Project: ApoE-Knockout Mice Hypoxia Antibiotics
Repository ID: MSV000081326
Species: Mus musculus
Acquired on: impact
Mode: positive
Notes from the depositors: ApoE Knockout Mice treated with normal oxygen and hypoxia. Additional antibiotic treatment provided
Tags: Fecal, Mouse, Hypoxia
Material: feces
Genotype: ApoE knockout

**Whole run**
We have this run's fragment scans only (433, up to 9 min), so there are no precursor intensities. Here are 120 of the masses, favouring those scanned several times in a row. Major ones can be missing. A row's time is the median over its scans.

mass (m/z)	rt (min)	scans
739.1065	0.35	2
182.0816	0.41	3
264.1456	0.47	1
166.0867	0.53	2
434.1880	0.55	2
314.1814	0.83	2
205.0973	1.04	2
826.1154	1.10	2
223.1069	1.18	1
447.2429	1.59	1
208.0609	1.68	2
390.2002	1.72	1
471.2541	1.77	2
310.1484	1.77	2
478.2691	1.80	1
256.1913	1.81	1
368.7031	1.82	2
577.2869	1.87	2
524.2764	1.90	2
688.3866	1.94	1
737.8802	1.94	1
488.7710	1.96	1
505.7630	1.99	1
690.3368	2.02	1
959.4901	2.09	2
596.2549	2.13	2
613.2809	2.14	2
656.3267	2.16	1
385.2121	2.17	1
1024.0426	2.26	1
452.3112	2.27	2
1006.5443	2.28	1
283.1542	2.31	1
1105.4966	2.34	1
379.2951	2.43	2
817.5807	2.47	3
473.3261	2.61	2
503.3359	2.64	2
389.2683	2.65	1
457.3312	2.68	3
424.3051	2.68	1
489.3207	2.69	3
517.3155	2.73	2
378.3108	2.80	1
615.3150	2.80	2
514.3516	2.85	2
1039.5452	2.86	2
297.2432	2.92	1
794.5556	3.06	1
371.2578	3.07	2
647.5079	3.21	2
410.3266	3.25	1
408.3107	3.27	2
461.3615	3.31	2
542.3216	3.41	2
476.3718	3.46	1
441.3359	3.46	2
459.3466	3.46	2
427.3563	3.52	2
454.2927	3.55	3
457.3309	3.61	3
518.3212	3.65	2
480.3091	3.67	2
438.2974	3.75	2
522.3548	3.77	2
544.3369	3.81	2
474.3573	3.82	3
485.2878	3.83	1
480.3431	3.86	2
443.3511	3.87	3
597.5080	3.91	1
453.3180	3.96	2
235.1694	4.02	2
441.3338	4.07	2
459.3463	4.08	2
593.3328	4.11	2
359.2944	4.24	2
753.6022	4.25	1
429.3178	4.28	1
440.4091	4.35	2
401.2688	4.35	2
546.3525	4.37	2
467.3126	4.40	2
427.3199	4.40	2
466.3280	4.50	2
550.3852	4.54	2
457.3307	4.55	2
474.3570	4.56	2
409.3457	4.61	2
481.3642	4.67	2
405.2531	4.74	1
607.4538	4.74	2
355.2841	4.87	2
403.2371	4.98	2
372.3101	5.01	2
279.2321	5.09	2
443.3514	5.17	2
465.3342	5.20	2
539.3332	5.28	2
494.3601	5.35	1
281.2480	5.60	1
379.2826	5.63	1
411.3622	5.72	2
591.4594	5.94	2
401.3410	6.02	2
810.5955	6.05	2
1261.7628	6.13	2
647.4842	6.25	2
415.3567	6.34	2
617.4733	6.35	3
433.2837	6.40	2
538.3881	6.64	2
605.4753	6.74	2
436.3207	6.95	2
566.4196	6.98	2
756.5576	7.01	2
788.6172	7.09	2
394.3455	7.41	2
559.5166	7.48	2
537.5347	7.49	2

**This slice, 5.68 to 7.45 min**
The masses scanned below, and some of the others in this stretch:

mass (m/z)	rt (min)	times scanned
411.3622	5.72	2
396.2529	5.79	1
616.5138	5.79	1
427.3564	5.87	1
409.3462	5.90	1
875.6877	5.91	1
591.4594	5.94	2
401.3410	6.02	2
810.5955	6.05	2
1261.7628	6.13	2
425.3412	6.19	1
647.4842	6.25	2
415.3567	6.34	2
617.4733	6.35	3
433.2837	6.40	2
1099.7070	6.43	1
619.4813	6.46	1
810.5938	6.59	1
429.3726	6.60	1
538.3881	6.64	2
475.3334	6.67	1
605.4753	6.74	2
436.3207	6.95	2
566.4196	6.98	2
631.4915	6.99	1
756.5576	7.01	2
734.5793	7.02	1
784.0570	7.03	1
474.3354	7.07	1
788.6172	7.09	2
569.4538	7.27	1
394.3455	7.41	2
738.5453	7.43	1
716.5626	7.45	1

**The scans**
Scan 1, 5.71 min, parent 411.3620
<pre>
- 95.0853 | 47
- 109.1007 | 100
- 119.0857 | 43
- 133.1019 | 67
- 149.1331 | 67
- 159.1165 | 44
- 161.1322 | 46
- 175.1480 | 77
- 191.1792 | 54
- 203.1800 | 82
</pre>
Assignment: Likely formula C29H46O ([M+H]+, ion C29H47O+). (p = 0.83). Likely class: Prenol lipids.
Fragment ions:
203.1800 C15H23+
191.1792 C14H23+
175.1480 C13H19+
161.1322 C12H17+
159.1165 C12H15+
149.1331 C11H17+
133.1019 C10H13+
119.0857 C9H11+
109.1007 C8H13+
95.0853 C7H11+
Candidates for C29H46O [M+H]+, with the chance of each:
CC1(C)CCC2CCC3(C)C(=CCC4C5(C)CCC(=O)C(C)(C)C5CCC43C)C2C1: 0.29
CC1CCC2(C)CCC3(C)C(=CCC4C5(C)CCC(=O)C(C)C5CCC43C)C2C1C: 0.03
something else: 0.68

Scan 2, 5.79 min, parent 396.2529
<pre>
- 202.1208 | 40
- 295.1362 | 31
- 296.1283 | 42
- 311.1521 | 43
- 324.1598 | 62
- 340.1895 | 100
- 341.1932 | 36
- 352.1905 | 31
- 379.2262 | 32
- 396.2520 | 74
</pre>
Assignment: Best ion formula, uncertain: C25H34NO3+. (p = 0.85).
Fragment ions:
396.2520 precursor
379.2262 C25H31O3+
352.1905 C22H26NO3+
340.1895 C21H26NO3+
324.1598 C20H22NO3+
311.1521 C19H21NO3+•
296.1283 C18H18NO3+
Candidates for C25H33NO3 [M+H]+, with the chance of each:
CCN(c1ccc(C(=O)OC)cc1)c1cc2c(c(C(C)(C)C)c1C)OCC2(C)C: 0.10
CCOC(=O)c1ccc(N(CC)c2cc(C(C)(C)C)c3c(c2)C(C)(C)CO3)cc1: 0.07
something else: 0.83

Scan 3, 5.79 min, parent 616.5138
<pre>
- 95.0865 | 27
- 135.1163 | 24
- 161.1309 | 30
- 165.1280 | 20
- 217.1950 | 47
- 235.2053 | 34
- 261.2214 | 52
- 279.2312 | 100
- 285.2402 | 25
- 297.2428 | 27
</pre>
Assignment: Best ion formula, uncertain: C35H70NO7+.
Fragment ions:
297.2428 C18H33O3+
285.2402 C17H33O3+
279.2312 C18H31O2+
261.2214 C18H29O+
235.2053 C16H27O+
217.1950 C16H25+
165.1280 C11H17O+
135.1163 C10H15+
95.0865 C7H11+

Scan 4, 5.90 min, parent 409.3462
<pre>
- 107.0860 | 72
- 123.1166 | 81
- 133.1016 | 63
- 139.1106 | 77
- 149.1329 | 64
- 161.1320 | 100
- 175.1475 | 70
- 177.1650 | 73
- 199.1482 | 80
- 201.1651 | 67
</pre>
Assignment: Composition C29H45O+; not identified further. (p = 0.97).
Fragment ions:
201.1651 C15H21+
199.1482 C15H19+
177.1650 C13H21+
175.1475 C13H19+
161.1320 C12H17+
149.1329 C11H17+
139.1106 C9H15O+
133.1016 C10H13+
123.1166 C9H15+
107.0860 C8H11+

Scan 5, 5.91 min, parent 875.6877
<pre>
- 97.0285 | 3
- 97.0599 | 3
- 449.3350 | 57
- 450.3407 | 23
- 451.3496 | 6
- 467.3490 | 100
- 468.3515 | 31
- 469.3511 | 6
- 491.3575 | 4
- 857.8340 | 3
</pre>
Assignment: Best ion formula, uncertain: C58H92NaO4+. Another ion of the same compound would help confirm this.

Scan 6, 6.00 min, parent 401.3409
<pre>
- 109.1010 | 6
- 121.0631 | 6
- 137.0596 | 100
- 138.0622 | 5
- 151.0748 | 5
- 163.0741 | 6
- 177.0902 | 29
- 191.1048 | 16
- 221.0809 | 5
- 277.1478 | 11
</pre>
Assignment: Likely formula C27H44O2 ([M+H]+, ion C27H45O2+). This scan alone may not settle the call. (p = 0.76).
Fragment ions:
177.0902 C11H13O2+
163.0741 C10H11O2+
151.0748 C9H11O2+
137.0596 C8H9O2+
109.1010 C8H13+
Candidates for C27H44O2 [M+H]+, with the chance of each:
2,8-dimethyl-2-(4,8,12-trimethyltridecyl)chromen-6-ol, Cc1cc(O)cc2c1OC(C)(CCCC(C)CCCC(C)CCCC(C)C)C=C2: 0.16
CC(=CCCC(C)CCCC1(C)CCc2cc(O)cc(C)c2O1)CCCC(C)C: 0.09
CC(C)=CCCC(C)CCCC(C)CCCC1(C)CCc2cc(O)cc(C)c2O1: 0.08
CC(=CCCC1(C)CCc2cc(O)cc(C)c2O1)CCCC(C)CCCC(C)C: 0.06
something else: 0.61

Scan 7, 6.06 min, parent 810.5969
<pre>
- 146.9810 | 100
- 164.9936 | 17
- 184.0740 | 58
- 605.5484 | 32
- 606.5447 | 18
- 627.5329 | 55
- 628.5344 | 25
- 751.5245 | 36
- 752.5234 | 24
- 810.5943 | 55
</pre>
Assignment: Best ion formula, uncertain: C46H85NO8P+. (p = 0.88). Likely class: Glycerophospholipids. This scan alone may not settle the call.
Fragment ions:
810.5943 precursor
752.5234 C42H75NO8P+
751.5245 C43H76O8P+
627.5329 C41H71O4+
606.5447 C38H72NO4+
605.5484 C39H73O4+
184.0740 C5H15NO4P+
164.9936 C4H6O5P+

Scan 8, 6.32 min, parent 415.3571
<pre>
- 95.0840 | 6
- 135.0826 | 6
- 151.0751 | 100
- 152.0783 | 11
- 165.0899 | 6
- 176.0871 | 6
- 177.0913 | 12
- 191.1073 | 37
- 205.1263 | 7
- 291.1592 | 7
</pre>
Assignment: Formula candidates: C28H47O2+ 0.75. Under C28H47O2+: assigned product ions: 191.1073 C12H15O2+, 177.0913 C11H13O2+, 165.0899 C10H13O2+, 151.0751 C9H11O2+. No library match.

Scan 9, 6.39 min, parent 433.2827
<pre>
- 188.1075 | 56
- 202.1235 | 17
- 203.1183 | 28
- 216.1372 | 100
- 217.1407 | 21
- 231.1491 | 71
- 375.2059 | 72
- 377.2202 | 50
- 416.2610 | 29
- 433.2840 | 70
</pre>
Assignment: Likely CCOc1ccc2c(c1)C(C)=CC(C)(C)N2c1cc(OCC)cc2c1NC(C)(C)C=C2C (C28H36N2O2, [M+H]+). (p = 0.72). Likely class: Quinolines and derivatives.
Fragment ions:
433.2840 precursor
416.2610 C28H34NO2+
377.2202 C24H29N2O2+
375.2059 C24H27N2O2+
231.1491 C14H19N2O+
216.1372 C14H18NO+
203.1183 C12H15N2O+
202.1235 C13H16NO+
188.1075 C12H14NO+
Candidates for C28H36N2O2 [M+H]+, with the chance of each:
CCOc1ccc2c(c1)C(C)=CC(C)(C)N2c1cc(OCC)cc2c1NC(C)(C)C=C2C: 0.72
something else: 0.28

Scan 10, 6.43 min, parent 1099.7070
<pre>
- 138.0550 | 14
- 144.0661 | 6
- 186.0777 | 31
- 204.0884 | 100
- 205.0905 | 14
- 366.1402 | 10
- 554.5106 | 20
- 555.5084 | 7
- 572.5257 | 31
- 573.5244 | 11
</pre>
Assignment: Best ion formula, uncertain: C54H103N2O20+. (p = 0.75).
Fragment ions:
366.1402 C14H24NO10+
204.0884 C11H12N2O2+•
186.0777 C11H10N2O+•
144.0661 C6H10NO3+
138.0550 C7H8NO2+

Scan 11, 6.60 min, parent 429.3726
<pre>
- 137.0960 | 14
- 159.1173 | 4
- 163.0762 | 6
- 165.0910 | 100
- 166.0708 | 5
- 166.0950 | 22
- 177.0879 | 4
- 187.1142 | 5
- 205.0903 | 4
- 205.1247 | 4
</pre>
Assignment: Composition C29H49O2+; not identified further. This scan alone may not settle the call. (p = 0.95).
Fragment ions:
165.0910 C10H13O2+
163.0762 C10H11O2+
159.1173 C12H15+
137.0960 C9H13O+

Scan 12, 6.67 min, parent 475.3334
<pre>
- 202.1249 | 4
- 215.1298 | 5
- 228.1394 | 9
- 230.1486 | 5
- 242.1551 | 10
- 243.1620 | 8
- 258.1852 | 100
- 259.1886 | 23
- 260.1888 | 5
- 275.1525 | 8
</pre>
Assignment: Best ion formula, uncertain: C31H43N2O2+. This scan alone may not settle the call. (p = 0.73).
Fragment ions:
275.1525 C19H19N2+
258.1852 C17H24NO+
242.1551 C16H20NO+
228.1394 C15H18NO+

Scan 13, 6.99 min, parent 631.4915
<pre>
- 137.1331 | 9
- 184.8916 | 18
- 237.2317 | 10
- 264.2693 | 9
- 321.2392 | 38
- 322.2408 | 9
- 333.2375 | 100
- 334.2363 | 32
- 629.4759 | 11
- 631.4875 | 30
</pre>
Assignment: Likely formula C37H68O6 ([M+Na]+, ion C37H68NaO6+). (p = 0.85). Likely class: Fatty Acyls.
Fragment ions:
631.4875 precursor
333.2375 C19H34NaO3+
321.2392 C18H34NaO3+
137.1331 C10H17+
Candidates for C37H68O6 [M+Na]+, with the chance of each:
CCCCCCC(O)CC=CCCCCCCCC(=O)OCOC(=O)CCCCCCCC=CCC(O)CCCCCC: 0.35
CCCCCC=CCC(O)CCCCCCCCC(=O)OCOC(=O)CCCCCCCCC(O)CC=CCCCCC: 0.06
something else: 0.59

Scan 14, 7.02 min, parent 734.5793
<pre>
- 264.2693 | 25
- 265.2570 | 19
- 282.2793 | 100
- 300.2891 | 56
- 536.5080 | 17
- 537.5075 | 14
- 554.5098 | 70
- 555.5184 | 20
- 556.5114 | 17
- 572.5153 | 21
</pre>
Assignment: Likely formula C40H79NO10 ([M+H]+, ion C40H80NO10+). (p = 0.94). Likely class: Sphingolipids.
Fragment ions:
572.5153 C38H68O3+•
554.5098 C38H66O2+•
300.2891 C18H38NO2+
282.2793 C18H36NO+
264.2693 C18H34N+

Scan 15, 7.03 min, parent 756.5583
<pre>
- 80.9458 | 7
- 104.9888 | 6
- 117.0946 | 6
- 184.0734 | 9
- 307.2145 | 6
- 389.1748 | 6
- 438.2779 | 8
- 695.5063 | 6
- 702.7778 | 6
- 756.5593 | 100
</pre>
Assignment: Comes out with scan 14, and together they fit one molecule, C40H79NO10, as [M+H]+ there and [M+Na]+ here. Going by this scan only: Best ion formula, uncertain: C42H79NO8P+. This scan alone may not settle the call.

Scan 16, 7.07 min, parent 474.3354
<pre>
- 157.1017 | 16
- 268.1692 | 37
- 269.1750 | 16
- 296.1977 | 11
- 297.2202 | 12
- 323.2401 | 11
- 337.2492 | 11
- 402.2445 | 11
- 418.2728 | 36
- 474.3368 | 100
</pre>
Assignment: Precursor loses C4H8 to 418.2728. By mass alone: 157.1017 C12H13+. No formula scored well. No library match.

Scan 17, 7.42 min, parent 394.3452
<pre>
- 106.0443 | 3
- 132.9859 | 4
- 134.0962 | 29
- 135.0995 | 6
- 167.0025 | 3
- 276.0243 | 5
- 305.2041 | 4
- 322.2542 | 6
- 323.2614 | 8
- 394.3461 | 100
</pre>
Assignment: Likely formula C28H43N ([M+H]+, ion C28H44N+). (p = 0.76). Likely class: Benzene and substituted derivatives. This scan alone may not settle the call.
Fragment ions:
394.3461 precursor
323.2614 C23H33N+•
322.2542 C23H32N+
134.0962 C9H12N+

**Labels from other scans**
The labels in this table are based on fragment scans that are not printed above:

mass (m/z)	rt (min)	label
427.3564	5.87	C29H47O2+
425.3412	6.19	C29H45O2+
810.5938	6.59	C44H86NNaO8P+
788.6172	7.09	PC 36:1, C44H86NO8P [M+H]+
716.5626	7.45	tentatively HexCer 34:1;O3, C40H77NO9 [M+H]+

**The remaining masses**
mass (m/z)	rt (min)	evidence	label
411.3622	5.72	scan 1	probably C29H46O [M+H]+
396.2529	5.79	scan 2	tentatively C25H34NO3+
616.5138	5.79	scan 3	tentatively C35H70NO7+
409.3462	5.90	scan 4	C29H45O+
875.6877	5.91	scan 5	tentatively C58H92NaO4+
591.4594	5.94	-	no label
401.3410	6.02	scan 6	probably C27H44O2 [M+H]+
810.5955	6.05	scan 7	tentatively C46H85NO8P+
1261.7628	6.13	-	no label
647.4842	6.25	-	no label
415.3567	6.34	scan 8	no label
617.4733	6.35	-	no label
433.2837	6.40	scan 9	likely CCOc1ccc2c(c1)C(C)=CC(C)(C)N2c1cc(OCC)cc2c1NC(C)(C)C=C2C, C28H36N2O2 [M+H]+, usually a lab contaminant
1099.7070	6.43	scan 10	tentatively C54H103N2O20+
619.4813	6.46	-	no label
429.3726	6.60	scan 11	probably C29H49O2+
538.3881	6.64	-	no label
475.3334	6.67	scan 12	tentatively C31H43N2O2+
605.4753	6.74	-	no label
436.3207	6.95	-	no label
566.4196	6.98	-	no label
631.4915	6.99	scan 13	probably C37H68O6 [M+Na]+
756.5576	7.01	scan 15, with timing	tentatively C42H79NO8P+, though it may just be [M+Na]+ of the molecule that gives 734.5793 (C40H79NO10)
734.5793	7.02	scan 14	probably C40H79NO10 [M+H]+
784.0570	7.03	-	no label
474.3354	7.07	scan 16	no label
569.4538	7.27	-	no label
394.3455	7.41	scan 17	probably C28H43N [M+H]+
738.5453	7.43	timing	probably [M+Na]+ of the molecule that gives 716.5626 (tentatively HexCer 34:1;O3)

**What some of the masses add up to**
- At 7.45 min, 2 masses probably come from one molecule, tentatively HexCer 34:1;O3 (C40H77NO9): 716.5626 [M+H]+ and 738.5453 [M+Na]+.